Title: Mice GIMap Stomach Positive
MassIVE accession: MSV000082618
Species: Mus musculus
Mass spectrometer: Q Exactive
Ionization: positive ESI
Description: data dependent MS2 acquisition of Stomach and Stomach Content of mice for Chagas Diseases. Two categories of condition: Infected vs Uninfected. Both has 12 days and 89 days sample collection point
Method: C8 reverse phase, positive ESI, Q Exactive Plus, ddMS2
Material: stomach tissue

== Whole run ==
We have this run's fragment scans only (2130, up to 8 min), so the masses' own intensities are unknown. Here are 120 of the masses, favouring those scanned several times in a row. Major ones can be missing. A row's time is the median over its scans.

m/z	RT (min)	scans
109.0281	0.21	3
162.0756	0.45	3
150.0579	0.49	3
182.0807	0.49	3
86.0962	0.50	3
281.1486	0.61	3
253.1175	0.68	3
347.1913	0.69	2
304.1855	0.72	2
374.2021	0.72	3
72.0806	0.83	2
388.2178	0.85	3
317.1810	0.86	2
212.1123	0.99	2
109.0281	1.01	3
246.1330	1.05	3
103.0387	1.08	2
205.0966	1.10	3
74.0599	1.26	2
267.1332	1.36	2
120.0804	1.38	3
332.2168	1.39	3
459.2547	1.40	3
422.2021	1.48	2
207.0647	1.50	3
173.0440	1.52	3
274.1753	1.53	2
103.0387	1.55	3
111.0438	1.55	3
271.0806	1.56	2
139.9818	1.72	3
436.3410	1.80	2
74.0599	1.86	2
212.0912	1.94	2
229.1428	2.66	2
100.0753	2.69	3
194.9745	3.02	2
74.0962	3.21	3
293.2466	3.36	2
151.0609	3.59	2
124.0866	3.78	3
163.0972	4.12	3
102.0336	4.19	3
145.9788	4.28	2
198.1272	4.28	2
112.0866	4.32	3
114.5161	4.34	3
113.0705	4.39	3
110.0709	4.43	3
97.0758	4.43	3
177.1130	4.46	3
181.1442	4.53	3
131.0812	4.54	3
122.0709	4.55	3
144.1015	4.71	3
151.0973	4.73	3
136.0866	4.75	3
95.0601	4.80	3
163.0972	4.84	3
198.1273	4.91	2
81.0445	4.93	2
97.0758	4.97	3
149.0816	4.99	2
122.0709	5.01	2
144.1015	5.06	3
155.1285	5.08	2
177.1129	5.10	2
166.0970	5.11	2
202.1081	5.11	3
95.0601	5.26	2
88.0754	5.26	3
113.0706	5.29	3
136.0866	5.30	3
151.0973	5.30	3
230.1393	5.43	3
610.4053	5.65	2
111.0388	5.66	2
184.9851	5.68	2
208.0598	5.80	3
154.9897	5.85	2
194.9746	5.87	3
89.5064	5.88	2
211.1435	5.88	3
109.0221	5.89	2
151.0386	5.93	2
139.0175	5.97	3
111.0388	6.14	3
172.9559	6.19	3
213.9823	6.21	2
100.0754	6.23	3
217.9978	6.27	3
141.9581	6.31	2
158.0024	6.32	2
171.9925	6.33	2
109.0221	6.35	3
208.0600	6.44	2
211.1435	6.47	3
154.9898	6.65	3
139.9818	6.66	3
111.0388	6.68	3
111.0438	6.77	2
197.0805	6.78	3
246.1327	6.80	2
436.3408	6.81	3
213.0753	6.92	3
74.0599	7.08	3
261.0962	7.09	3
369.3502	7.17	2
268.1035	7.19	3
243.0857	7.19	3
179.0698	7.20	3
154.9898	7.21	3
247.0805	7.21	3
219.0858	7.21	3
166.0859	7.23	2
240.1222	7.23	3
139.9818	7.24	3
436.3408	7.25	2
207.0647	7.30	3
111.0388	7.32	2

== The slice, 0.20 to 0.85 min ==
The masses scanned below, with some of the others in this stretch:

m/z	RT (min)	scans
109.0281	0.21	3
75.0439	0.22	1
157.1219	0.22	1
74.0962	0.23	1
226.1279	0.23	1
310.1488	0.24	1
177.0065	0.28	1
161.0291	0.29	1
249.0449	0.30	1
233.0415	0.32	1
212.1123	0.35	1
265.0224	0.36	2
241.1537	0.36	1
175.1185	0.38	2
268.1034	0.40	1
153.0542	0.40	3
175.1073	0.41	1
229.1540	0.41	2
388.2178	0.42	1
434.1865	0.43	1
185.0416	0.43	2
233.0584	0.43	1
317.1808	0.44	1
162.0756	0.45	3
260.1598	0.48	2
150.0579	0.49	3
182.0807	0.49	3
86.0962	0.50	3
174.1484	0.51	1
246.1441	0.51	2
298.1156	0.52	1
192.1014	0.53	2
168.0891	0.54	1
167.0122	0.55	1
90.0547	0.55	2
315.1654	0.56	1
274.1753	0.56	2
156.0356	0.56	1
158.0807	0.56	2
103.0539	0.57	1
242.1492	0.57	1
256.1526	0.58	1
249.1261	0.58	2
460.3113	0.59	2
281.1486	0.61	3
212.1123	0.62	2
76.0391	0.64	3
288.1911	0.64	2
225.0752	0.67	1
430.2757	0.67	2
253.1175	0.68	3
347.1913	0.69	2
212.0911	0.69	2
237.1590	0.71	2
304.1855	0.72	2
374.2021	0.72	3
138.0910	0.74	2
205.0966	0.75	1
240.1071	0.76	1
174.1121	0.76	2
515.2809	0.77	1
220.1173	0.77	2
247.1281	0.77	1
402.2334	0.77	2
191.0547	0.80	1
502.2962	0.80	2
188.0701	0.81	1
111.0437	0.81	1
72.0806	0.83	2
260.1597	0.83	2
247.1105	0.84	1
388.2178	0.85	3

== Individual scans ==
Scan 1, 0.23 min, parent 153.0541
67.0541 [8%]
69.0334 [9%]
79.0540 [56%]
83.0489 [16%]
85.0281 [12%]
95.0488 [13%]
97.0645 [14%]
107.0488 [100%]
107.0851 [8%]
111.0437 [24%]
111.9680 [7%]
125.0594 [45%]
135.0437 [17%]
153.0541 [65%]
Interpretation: Composition C8H9O3+; not identified further.
Annotated peaks:
- 67.0541: C5H7+ (loss of C3H2O3)
- 69.0334: C4H5O+ (loss of C4H4O2)
- 79.0540: C6H7+ (loss of C2H2O3)
- 83.0489: C5H7O+ (loss of C3H2O2)
- 85.0281: C4H5O2+ (loss of C4H4O)
- 95.0488: C6H7O+ (loss of C2H2O2)
- 97.0645: C6H9O+ (loss of C2O2)
- 107.0488: C7H7O+ (loss of CH2O2)
- 111.0437: C6H7O2+ (loss of C2H2O)
- 125.0594: C7H9O2+ (loss of CO)
- 135.0437: C8H7O2+ (loss of H2O)
- 153.0541: C8H9O3+ (precursor)

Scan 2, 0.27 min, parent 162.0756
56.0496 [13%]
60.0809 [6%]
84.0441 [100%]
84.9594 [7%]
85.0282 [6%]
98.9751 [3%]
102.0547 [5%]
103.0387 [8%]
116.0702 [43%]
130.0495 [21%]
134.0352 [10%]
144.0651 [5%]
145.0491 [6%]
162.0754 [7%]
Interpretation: Level 3: C6H11NO4 | [M+H]+ | Glutamic acid gamma methyl ester or isomer | COC(=O)CCC(N)C(=O)O.
Annotated peaks:
- 56.0496: C3H6N+
- 84.0441: C4H6NO+ (loss of C2H6O3)
- 85.0282: C4H5O2+ (loss of C2H7NO2)
- 102.0547: C4H8NO2+ (loss of C2H4O2)
- 103.0387: C4H7O3+ (loss of C2H5NO)
- 116.0702: C5H10NO2+ (loss of CH2O2)
- 130.0495: C5H8NO3+ (loss of CH4O)
- 144.0651: C6H10NO3+ (loss of H2O)
- 145.0491: C6H9O4+ (loss of NH3)
- 162.0754: C6H12NO4+ (precursor)

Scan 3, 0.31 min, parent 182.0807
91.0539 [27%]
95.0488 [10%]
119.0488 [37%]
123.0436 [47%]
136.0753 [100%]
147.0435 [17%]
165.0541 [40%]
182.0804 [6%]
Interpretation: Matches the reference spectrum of Tyrosine. Formula C9H11NO3, ion [M+H]+, structure c1cc(CC(N)C(=O)O)ccc1O.
Annotated peaks:
- 91.0539: C7H7+ (loss of C2H5NO3)
- 95.0488: C6H7O+ (loss of C3H5NO2)
- 119.0488: C8H7O+ (loss of CH5NO2)
- 123.0436: C7H7O2+ (loss of C2H5NO)
- 136.0753: C8H10NO+ (loss of CH2O2)
- 147.0435: C9H7O2+ (loss of H2O + NH3)
- 165.0541: C9H9O3+ (loss of NH3)
- 182.0804: C9H12NO3+ (precursor)

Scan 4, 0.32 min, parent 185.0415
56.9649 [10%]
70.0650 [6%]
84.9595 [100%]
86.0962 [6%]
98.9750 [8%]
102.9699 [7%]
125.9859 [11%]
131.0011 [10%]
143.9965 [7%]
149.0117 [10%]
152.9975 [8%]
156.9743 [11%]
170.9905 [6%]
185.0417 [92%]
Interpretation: Ion formula probably C6H10NaO5+. A better scan would help confirm this. Some main peaks are unassigned, so the spectrum may be mixed.

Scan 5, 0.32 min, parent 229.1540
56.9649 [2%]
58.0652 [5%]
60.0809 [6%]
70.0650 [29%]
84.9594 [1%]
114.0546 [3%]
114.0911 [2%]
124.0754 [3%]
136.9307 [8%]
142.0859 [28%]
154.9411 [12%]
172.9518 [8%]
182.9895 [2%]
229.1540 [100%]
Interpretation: Composition C11H21N2O3+; not identified further.
Annotated peaks:
- 58.0652: C3H8N+
- 60.0809: C3H10N+
- 70.0650: C4H8N+
- 114.0546: C5H8NO2+
- 114.0911: C6H12NO+
- 124.0754: C7H10NO+
- 142.0859: C7H12NO2+ (loss of C4H9NO)
- 229.1540: C11H21N2O3+ (precursor)

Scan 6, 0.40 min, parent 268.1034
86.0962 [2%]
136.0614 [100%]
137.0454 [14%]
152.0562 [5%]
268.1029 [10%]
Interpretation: Best structure, with high confidence: Adenosine, Nc1ncnc2c1ncn2C1OC(CO)C(O)C1O (C10H13N5O4, [M+H]+).
Possible structures for C10H13N5O4 [M+H]+ (probability):
- Adenosine, Nc1ncnc2c1ncn2C1OC(CO)C(O)C1O, p=92%
- something else, p=8%
Annotated peaks:
- 136.0614: C5H6N5+ protonated adenine
- 137.0454: C5H5N4O+
- 152.0562: C5H6N5O+
- 268.1029: C10H14N5O4+ (precursor)

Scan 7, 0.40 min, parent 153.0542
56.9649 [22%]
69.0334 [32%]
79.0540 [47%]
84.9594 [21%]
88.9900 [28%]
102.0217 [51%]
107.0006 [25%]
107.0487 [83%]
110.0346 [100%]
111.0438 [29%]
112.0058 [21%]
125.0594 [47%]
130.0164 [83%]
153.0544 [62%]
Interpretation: Composition C8H9O3+; not identified further.

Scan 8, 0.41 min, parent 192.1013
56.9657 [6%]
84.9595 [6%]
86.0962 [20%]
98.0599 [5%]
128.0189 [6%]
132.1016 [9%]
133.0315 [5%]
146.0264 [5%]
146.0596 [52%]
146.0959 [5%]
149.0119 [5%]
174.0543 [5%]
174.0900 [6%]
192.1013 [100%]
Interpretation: Composition C11H14NO2+; not identified further.
Annotated peaks:
- 98.0599: C5H8NO+ (loss of C6H6O)
- 146.0596: C9H8NO+ (loss of C2H6O)
- 146.0959: C10H12N+ (loss of CH2O2)
- 174.0900: C11H12NO+ (loss of H2O)
- 192.1013: C11H14NO2+ (precursor)

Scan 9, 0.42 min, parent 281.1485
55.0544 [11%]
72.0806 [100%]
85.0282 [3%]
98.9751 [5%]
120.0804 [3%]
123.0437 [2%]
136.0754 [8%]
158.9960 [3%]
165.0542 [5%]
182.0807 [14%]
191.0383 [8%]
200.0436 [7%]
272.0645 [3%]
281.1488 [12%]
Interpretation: Formula C14H20N2O4, ion [M+H]+. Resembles Val-Tyr (CC(C)C(N)C(=O)NC(Cc1ccc(O)cc1)C(=O)O) but not peak for peak; possibly an isomer.
Annotated peaks:
- 55.0544: C4H7+
- 72.0806: C4H10N+
- 123.0437: C7H7O2+
- 136.0754: C8H10NO+
- 165.0542: C9H9O3+
- 182.0807: C9H12NO3+ (loss of C5H9NO)
- 281.1488: C14H21N2O4+ (precursor)

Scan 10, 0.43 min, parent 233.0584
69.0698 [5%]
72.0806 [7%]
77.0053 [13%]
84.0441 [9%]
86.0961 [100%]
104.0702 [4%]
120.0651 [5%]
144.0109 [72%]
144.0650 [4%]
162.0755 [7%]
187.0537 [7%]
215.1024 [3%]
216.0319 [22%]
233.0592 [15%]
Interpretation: Likely formula C8H12N2O4S ([M+H]+, ion C8H13N2O4S+).
Annotated peaks:
- 69.0698: C5H9+
- 72.0806: C4H10N+
- 77.0053: C2H5OS+
- 84.0441: C4H6NO+
- 86.0961: C5H12N+
- 120.0651: C4H10NO3+
- 144.0109: C5H6NO2S+ (loss of C3H7NO2)
- 162.0755: C6H12NO4+ (loss of C2HNS)
- 187.0537: C7H11N2O2S+ (loss of CH2O2)
- 216.0319: C8H10NO4S+ (loss of NH3)
- 233.0592: C8H13N2O4S+ (precursor)

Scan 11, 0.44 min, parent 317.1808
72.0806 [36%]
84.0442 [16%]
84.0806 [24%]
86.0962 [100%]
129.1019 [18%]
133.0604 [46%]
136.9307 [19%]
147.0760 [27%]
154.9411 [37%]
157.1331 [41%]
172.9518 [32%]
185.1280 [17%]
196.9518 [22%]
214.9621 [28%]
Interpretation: Ion formula probably C13H25N4O5+.
Possible structures for C13H24N4O5 [M+H]+ (probability):
- Leu-Ala-Asn, CC(C)CC(N)C(=O)NC(C)C(=O)NC(CC(N)=O)C(=O)O, p=15%
- Ala-Ile-Asn, CCC(C)C(NC(=O)C(C)N)C(=O)NC(CC(N)=O)C(=O)O, p=8%
- Leu-Gly-Gln, CC(C)CC(N)C(=O)NCC(=O)NC(CCC(N)=O)C(=O)O, p=7%
- Ala-Leu-Asn, CC(C)CC(NC(=O)C(C)N)C(=O)NC(CC(N)=O)C(=O)O, p=5%
- something else, p=65%
Annotated peaks:
- 72.0806: C4H10N+
- 84.0442: C4H6NO+
- 84.0806: C5H10N+
- 86.0962: C5H12N+
- 129.1019: C6H13N2O+
- 133.0604: C4H9N2O3+
- 147.0760: C5H11N2O3+
- 157.1331: C8H17N2O+
- 185.1280: C9H17N2O2+

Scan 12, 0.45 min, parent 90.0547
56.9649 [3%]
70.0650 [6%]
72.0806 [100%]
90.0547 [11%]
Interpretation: Ion formula probably C3H8NO2+. Some main peaks are unassigned, so the spectrum may be mixed.

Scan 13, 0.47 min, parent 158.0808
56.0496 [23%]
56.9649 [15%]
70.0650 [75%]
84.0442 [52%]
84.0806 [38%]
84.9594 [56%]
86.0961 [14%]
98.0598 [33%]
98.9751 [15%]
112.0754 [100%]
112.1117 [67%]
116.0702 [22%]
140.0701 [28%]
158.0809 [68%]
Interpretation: Likely formula C7H11NO3 ([M+H]+, ion C7H12NO3+).
Annotated peaks:
- 56.0496: C3H6N+
- 70.0650: C4H8N+ (loss of C3H4O3)
- 84.0442: C4H6NO+ (loss of C3H6O2)
- 84.0806: C5H10N+ (loss of C2H2O3)
- 86.0961: C5H12N+ (loss of C2O3)
- 98.0598: C5H8NO+ (loss of C2H4O2)
- 112.0754: C6H10NO+ (loss of CH2O2)
- 116.0702: C5H10NO2+ (loss of C2H2O)
- 140.0701: C7H10NO2+ (loss of H2O)
- 158.0809: C7H12NO3+ (precursor)

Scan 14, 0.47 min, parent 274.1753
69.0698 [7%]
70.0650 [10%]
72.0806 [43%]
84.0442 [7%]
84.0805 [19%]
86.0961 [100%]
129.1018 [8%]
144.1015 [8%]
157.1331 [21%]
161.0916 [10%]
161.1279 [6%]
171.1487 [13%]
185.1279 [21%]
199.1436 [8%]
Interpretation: Likely formula C12H23N3O4 ([M+H]+, ion C12H24N3O4+).
Possible structures for C12H23N3O4 [M+H]+ (probability):
- Ile-Ala-Ala, CCC(C)C(N)C(=O)NC(C)C(=O)NC(C)C(=O)O, p=15%
- Leu-Ala-Ala, CC(C)CC(N)C(=O)NC(C)C(=O)NC(C)C(=O)O, p=11%
- something else, p=74%
Annotated peaks:
- 69.0698: C5H9+
- 70.0650: C4H8N+
- 72.0806: C4H10N+
- 84.0442: C4H6NO+
- 84.0805: C5H10N+
- 86.0961: C5H12N+
- 129.1018: C6H13N2O+
- 144.1015: C7H14NO2+
- 157.1331: C8H17N2O+
- 161.0916: C6H13N2O3+
- 161.1279: C7H17N2O2+
- 171.1487: C9H19N2O+
- 185.1279: C9H17N2O2+ (loss of C3H7NO2)
- 199.1436: C10H19N2O2+ (loss of C2H5NO2)

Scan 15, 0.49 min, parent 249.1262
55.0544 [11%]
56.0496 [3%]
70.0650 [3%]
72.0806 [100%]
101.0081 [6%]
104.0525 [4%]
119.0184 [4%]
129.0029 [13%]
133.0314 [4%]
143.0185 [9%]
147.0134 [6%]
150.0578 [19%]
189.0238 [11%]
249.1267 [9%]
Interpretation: Likely formula C10H20N2O3S ([M+H]+, ion C10H21N2O3S+).
Annotated peaks:
- 55.0544: C4H7+
- 72.0806: C4H10N+
- 104.0525: C4H10NS+
- 133.0314: C5H9O2S+
- 150.0578: C5H12NO2S+ (loss of C5H9NO)
- 249.1267: C10H21N2O3S+ (precursor)

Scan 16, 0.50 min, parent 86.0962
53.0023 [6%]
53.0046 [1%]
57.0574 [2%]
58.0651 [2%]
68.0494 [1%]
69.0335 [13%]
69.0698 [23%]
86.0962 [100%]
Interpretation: Likely formula C5H11N ([M+H]+, ion C5H12N+).
Possible structures for C5H11N [M+H]+ (probability):
- pentan-2-imine, CCCC(C)=N, p=15%
- Piperidine, C1CCNCC1, p=10%
- something else, p=75%
Annotated peaks:
- 58.0651: C3H8N+ (loss of C2H4)
- 69.0698: C5H9+ (loss of NH3)
- 86.0962: C5H12N+ (precursor)

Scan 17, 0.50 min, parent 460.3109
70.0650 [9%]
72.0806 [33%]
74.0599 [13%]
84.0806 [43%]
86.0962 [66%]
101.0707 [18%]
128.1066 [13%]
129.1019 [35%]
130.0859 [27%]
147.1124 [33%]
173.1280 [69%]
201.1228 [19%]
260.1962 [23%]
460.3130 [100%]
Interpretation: Likely formula C21H41N5O6 ([M+H]+, ion C21H42N5O6+). Class: Polypeptides.
Annotated peaks:
- 70.0650: C4H8N+
- 72.0806: C4H10N+
- 74.0599: C3H8NO+
- 84.0806: C5H10N+
- 86.0962: C5H12N+
- 101.0707: C4H9N2O+
- 128.1066: C7H14NO+
- 129.1019: C6H13N2O+
- 130.0859: C6H12NO2+
- 147.1124: C6H15N2O2+
- 173.1280: C8H17N2O2+
- 201.1228: C9H17N2O3+
- 260.1962: C12H26N3O3+
- 460.3130: C21H42N5O6+ (precursor)

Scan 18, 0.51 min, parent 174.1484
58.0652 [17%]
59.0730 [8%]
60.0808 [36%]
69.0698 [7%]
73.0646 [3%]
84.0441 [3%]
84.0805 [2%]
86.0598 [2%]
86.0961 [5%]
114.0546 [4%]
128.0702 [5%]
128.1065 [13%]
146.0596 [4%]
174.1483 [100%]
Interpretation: Likely formula C9H19NO2 ([M+H]+, ion C9H20NO2+). Class: Carboxylic acids and derivatives.
Possible structures for C9H19NO2 [M+H]+ (probability):
- 3-methyl-2-(trimethylammonio)pentanoate, CCC(C)C(C(=O)[O-])[N+](C)(C)C, p=17%
- [(1S)-1-carboxy-3-methylbutyl]-trimethylazanium, CC(C)CC(C(=O)[O-])[N+](C)(C)C, p=11%
- something else, p=72%
Annotated peaks:
- 58.0652: C3H8N+
- 60.0808: C3H10N+
- 69.0698: C5H9+
- 73.0646: C4H9O+
- 84.0441: C4H6NO+
- 84.0805: C5H10N+ (loss of C4H10O2)
- 86.0598: C4H8NO+ (loss of C5H12O)
- 86.0961: C5H12N+ (loss of C4H8O2)
- 128.1065: C7H14NO+ (loss of C2H6O)
- 174.1483: C9H20NO2+ (precursor)

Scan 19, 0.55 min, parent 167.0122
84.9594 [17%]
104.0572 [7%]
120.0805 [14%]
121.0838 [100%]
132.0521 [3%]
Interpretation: Reads as inorganic or metal-containing ion. A better scan would help confirm this.

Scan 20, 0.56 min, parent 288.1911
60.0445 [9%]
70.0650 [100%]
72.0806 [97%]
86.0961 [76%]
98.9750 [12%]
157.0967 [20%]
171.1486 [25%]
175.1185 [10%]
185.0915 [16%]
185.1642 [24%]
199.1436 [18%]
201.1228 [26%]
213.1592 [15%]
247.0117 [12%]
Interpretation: Likely formula C13H25N3O4 ([M+H]+, ion C13H26N3O4+).
Annotated peaks:
- 60.0445: C2H6NO+
- 70.0650: C4H8N+
- 72.0806: C4H10N+
- 86.0961: C5H12N+
- 157.0967: C7H13N2O2+
- 171.1486: C9H19N2O+
- 185.0915: C8H13N2O3+
- 185.1642: C10H21N2O+
- 199.1436: C10H19N2O2+ (loss of C3H7NO2)
- 201.1228: C9H17N2O3+ (loss of C4H9NO)
- 213.1592: C11H21N2O2+ (loss of C2H5NO2)

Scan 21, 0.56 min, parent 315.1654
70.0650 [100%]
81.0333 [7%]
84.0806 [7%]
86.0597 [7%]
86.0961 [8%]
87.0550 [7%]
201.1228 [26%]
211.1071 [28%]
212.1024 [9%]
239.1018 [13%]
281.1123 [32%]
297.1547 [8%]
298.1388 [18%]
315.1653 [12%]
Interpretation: Likely formula C13H22N4O5 ([M+H]+, ion C13H23N4O5+).
Annotated peaks:
- 70.0650: C4H8N+
- 81.0333: C5H5O+
- 84.0806: C5H10N+
- 86.0597: C4H8NO+
- 86.0961: C5H12N+
- 87.0550: C3H7N2O+
- 201.1228: C9H17N2O3+
- 211.1071: C10H15N2O3+
- 212.1024: C9H14N3O3+
- 239.1018: C11H15N2O4+ (loss of C2H8N2O)
- 297.1547: C13H21N4O4+ (loss of H2O)
- 298.1388: C13H20N3O5+ (loss of NH3)
- 315.1653: C13H23N4O5+ (precursor)

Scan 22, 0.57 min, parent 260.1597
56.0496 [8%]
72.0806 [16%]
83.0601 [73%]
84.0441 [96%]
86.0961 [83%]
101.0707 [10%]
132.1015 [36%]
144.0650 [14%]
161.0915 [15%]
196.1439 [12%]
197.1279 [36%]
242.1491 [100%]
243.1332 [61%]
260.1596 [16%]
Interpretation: Likely formula C11H21N3O4 ([M+H]+, ion C11H22N3O4+).
Possible structures for C11H21N3O4 [M+H]+ (probability):
- Gln-Ile, CCC(C)C(NC(=O)C(N)CCC(N)=O)C(=O)O, p=10%
- Gln-Leu, CC(C)CC(NC(=O)C(N)CCC(N)=O)C(=O)O, p=6%
- something else, p=84%
Annotated peaks:
- 56.0496: C3H6N+
- 72.0806: C4H10N+
- 83.0601: C4H7N2+
- 84.0441: C4H6NO+
- 86.0961: C5H12N+
- 101.0707: C4H9N2O+
- 132.1015: C6H14NO2+
- 144.0650: C6H10NO3+
- 161.0915: C6H13N2O3+ (loss of C5H9NO)
- 196.1439: C10H18N3O+ (loss of CH2O2 + H2O)
- 197.1279: C10H17N2O2+ (loss of CH5NO2)
- 242.1491: C11H20N3O3+ (loss of H2O)
- 243.1332: C11H19N2O4+ (loss of NH3)
- 260.1596: C11H22N3O4+ (precursor)

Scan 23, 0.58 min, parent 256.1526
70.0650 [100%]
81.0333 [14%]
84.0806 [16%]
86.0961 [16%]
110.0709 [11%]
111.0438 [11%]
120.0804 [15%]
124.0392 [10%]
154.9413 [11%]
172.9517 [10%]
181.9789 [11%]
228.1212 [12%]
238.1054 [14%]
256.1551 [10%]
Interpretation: Neutral losses: C2H4 to 228.1212. Fragments with one fitting formula: 124.0392 C6H6NO2+, 120.0804 C8H10N+, 111.0438 C6H7O2+, 110.0709 C5H8N3+, 86.0961 C5H12N+, 84.0806 C5H10N+, 81.0333 C5H5O+, 70.0650 C4H8N+.

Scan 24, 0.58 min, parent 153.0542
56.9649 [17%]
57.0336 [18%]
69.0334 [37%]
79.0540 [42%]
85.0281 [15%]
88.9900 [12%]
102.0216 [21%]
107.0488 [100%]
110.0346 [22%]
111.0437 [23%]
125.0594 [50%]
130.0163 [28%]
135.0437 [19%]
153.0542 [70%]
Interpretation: Composition C8H9O3+; not identified further.
Annotated peaks:
- 57.0336: C3H5O+ (loss of C5H4O2)
- 69.0334: C4H5O+ (loss of C4H4O2)
- 79.0540: C6H7+ (loss of C2H2O3)
- 85.0281: C4H5O2+ (loss of C4H4O)
- 107.0488: C7H7O+ (loss of CH2O2)
- 111.0437: C6H7O2+ (loss of C2H2O)
- 125.0594: C7H9O2+ (loss of CO)
- 135.0437: C8H7O2+ (loss of H2O)
- 153.0542: C8H9O3+ (precursor)

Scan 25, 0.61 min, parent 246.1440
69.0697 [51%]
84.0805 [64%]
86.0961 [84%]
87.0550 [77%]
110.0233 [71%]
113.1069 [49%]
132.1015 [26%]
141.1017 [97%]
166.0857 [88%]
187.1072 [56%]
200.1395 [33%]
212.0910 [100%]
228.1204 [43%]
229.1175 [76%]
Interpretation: Likely formula C10H19N3O4 ([M+H]+, ion C10H20N3O4+).
Possible structures for C10H19N3O4 [M+H]+ (probability):
- Asparaginyl-Isoleucine, CCC(C)C(NC(=O)C(N)CC(N)=O)C(=O)O, p=18%
- Asn-Leu, CC(C)CC(NC(=O)C(N)CC(N)=O)C(=O)O, p=4%
- something else, p=78%
Annotated peaks:
- 69.0697: C5H9+
- 84.0805: C5H10N+
- 86.0961: C5H12N+
- 87.0550: C3H7N2O+
- 110.0233: C5H4NO2+
- 113.1069: C6H13N2+
- 132.1015: C6H14NO2+
- 141.1017: C7H13N2O+
- 166.0857: C9H12NO2+
- 187.1072: C8H15N2O3+ (loss of C2H5NO)
- 200.1395: C9H18N3O2+ (loss of CH2O2)
- 229.1175: C10H17N2O4+ (loss of NH3)

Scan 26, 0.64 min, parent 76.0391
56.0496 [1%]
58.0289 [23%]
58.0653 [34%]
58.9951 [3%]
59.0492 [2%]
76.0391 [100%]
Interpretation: Composition C2H6NO2+; not identified further.

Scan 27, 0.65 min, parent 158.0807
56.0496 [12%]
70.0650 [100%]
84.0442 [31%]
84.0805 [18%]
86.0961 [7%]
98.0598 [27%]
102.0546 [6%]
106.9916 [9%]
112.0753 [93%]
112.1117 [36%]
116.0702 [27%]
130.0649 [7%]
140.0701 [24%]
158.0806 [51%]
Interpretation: [M+H]+ of C7H11NO3, probably N-acetylproline, CC(=O)N1CCCC1C(=O)O.
Possible structures for C7H11NO3 [M+H]+ (probability):
- N-acetylproline, CC(=O)N1CCCC1C(=O)O, p=76%
- something else, p=24%
Annotated peaks:
- 56.0496: C3H6N+
- 70.0650: C4H8N+ pyrrolinium (proline/pyrrolidine immonium)
- 84.0442: C4H6NO+ (loss of C3H6O2)
- 84.0805: C5H10N+ (loss of C2H2O3)
- 86.0961: C5H12N+ (loss of C2O3)
- 98.0598: C5H8NO+ (loss of C2H4O2)
- 102.0546: C4H8NO2+ (loss of C3H4O)
- 112.0753: C6H10NO+ (loss of CH2O2)
- 116.0702: C5H10NO2+ (loss of C2H2O)
- 140.0701: C7H10NO2+ (loss of H2O)
- 158.0806: C7H12NO3+ (precursor)

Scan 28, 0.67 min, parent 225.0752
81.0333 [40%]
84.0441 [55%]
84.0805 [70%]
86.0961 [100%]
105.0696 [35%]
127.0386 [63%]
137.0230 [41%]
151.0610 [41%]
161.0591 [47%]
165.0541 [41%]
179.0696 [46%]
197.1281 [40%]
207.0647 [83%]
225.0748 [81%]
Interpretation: Neutral losses: H2O to 207.0647, CH2O2 to 179.0696, C2H4O2 to 165.0541, CH2O2 + H2O to 161.0591. Fragments with one fitting formula: 151.0610 C6H7N4O+, 127.0386 C6H7O3+, 105.0696 C8H9+, 84.0441 C4H6NO+, 81.0333 C5H5O+.

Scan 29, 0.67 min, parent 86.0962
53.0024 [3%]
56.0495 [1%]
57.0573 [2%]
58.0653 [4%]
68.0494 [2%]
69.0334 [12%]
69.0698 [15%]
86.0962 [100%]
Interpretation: Likely formula C5H11N ([M+H]+, ion C5H12N+).
Possible structures for C5H11N [M+H]+ (probability):
- pentan-2-imine, CCCC(C)=N, p=7%
- Piperidine, C1CCNCC1, p=7%
- something else, p=86%
Annotated peaks:
- 56.0495: C3H6N+ (loss of C2H6)
- 58.0653: C3H8N+ (loss of C2H4)
- 69.0698: C5H9+ (loss of NH3)
- 86.0962: C5H12N+ (precursor)

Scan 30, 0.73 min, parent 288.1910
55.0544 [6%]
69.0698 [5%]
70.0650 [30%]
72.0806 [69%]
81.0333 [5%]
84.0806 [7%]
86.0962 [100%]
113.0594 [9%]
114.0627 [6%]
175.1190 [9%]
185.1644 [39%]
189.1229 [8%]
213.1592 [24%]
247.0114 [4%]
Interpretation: [M+H]+ of C13H25N3O4; a weak lead is Ile-Val-Gly, CCC(C)C(N)C(=O)NC(C(=O)NCC(=O)O)C(C)C or something close to it. Class: Polypeptides.
Possible structures for C13H25N3O4 [M+H]+ (probability):
- Ile-Val-Gly, CCC(C)C(N)C(=O)NC(C(=O)NCC(=O)O)C(C)C, p=43%
- Val-Ile-Gly, CCC(C)C(NC(=O)C(N)C(C)C)C(=O)NCC(=O)O, p=4%
- something else, p=53%
Annotated peaks:
- 55.0544: C4H7+
- 69.0698: C5H9+
- 70.0650: C4H8N+
- 72.0806: C4H10N+
- 81.0333: C5H5O+
- 84.0806: C5H10N+
- 86.0962: C5H12N+
- 113.0594: C6H9O2+
- 185.1644: C10H21N2O+
- 189.1229: C8H17N2O3+ (loss of C5H9NO)
- 213.1592: C11H21N2O2+ (loss of C2H5NO2)

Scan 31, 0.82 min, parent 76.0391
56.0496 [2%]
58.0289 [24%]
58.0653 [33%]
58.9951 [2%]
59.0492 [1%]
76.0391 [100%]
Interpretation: Composition C2H6NO2+; not identified further.

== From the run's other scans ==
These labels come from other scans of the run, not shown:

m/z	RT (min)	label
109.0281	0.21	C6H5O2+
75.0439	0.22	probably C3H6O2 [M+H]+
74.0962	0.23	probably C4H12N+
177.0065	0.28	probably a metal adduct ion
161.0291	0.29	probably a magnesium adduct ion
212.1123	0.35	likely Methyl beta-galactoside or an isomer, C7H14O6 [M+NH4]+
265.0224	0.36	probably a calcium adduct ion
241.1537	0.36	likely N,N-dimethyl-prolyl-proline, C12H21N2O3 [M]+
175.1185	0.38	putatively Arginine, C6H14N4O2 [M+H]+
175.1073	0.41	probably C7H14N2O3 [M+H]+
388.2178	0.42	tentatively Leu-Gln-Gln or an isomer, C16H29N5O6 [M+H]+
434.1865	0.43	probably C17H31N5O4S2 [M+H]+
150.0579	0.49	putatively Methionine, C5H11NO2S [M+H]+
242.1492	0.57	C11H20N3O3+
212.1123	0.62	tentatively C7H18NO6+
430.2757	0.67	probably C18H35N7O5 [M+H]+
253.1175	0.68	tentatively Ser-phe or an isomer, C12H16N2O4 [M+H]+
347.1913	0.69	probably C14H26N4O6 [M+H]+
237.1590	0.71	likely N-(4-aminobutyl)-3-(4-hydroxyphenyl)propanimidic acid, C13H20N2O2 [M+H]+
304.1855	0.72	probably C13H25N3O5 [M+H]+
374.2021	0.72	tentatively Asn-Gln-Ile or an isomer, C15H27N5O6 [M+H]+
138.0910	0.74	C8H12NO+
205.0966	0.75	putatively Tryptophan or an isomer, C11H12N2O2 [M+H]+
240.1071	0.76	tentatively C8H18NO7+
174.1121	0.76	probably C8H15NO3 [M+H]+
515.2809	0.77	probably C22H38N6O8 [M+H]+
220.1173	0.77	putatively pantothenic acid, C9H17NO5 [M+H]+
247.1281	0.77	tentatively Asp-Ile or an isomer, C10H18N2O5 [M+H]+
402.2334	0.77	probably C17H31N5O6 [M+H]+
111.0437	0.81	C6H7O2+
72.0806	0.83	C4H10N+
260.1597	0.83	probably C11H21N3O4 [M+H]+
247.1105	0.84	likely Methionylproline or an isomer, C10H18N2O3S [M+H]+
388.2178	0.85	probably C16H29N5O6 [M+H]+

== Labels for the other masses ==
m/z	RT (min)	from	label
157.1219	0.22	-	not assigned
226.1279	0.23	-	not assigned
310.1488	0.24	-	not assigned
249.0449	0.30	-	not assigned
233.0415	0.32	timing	probably [M+K]+ of the molecule that gives 212.1123 (likely Methyl beta-galactoside or an isomer)
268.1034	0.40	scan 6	Adenosine, C10H13N5O4 [M+H]+
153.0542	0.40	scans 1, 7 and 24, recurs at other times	C8H9O3+ (perhaps background, or a peak's tail)
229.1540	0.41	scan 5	C11H21N2O3+
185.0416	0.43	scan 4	tentatively C6H10NaO5+ (the spectrum may be mixed)
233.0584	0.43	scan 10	probably C8H12N2O4S [M+H]+
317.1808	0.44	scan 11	tentatively C13H25N4O5+
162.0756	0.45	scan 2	tentatively Glutamic acid gamma methyl ester or an isomer, C6H11NO4 [M+H]+
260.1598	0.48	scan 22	probably C11H21N3O4 [M+H]+
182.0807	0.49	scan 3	putatively Tyrosine, C9H11NO3 [M+H]+
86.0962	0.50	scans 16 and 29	probably C5H11N [M+H]+
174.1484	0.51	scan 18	probably C9H19NO2 [M+H]+
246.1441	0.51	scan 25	probably C10H19N3O4 [M+H]+
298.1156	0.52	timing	probably [M+K]+ of the molecule that gives 260.1598 (C11H21N3O4)
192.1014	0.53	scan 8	C11H14NO2+
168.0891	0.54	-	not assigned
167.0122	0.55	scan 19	probably an inorganic or metal-containing ion
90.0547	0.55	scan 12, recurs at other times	tentatively C3H8NO2+ (the spectrum may be mixed) (perhaps background, or a peak's tail)
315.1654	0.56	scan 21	probably C13H22N4O5 [M+H]+
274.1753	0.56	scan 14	probably C12H23N3O4 [M+H]+
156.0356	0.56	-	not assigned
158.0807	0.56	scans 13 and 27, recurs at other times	likely N-acetylproline, C7H11NO3 [M+H]+ (perhaps background, or a peak's tail)
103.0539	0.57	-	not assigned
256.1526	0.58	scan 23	not assigned
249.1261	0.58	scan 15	probably C10H20N2O3S [M+H]+
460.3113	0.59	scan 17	probably C21H41N5O6 [M+H]+
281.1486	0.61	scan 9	tentatively Val-Tyr or an isomer, C14H20N2O4 [M+H]+
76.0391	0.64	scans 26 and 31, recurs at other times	probably C2H6NO2+ (perhaps background, or a peak's tail)
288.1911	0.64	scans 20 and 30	tentatively Ile-Val-Gly or an isomer, C13H25N3O4 [M+H]+
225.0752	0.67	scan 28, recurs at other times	not assigned (perhaps background, or a peak's tail)
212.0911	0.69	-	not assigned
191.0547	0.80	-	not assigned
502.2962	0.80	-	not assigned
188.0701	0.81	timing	probably [M+H-NH3]+ of the molecule that gives 205.0966 (putatively Tryptophan or an isomer)

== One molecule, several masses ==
- At 0.35 min, 2 masses probably come from one molecule, likely Methyl beta-galactoside or an isomer (C7H14O6): 212.1123 [M+NH4]+ and 233.0415 [M+K]+.
- At 0.48 min, 2 masses probably come from one molecule, C11H21N3O4: 260.1598 [M+H]+ and 298.1156 [M+K]+.
- At 0.75 min, 2 masses probably come from one molecule, putatively Tryptophan or an isomer (C11H12N2O2): 205.0966 [M+H]+ and 188.0701 [M+H-NH3]+.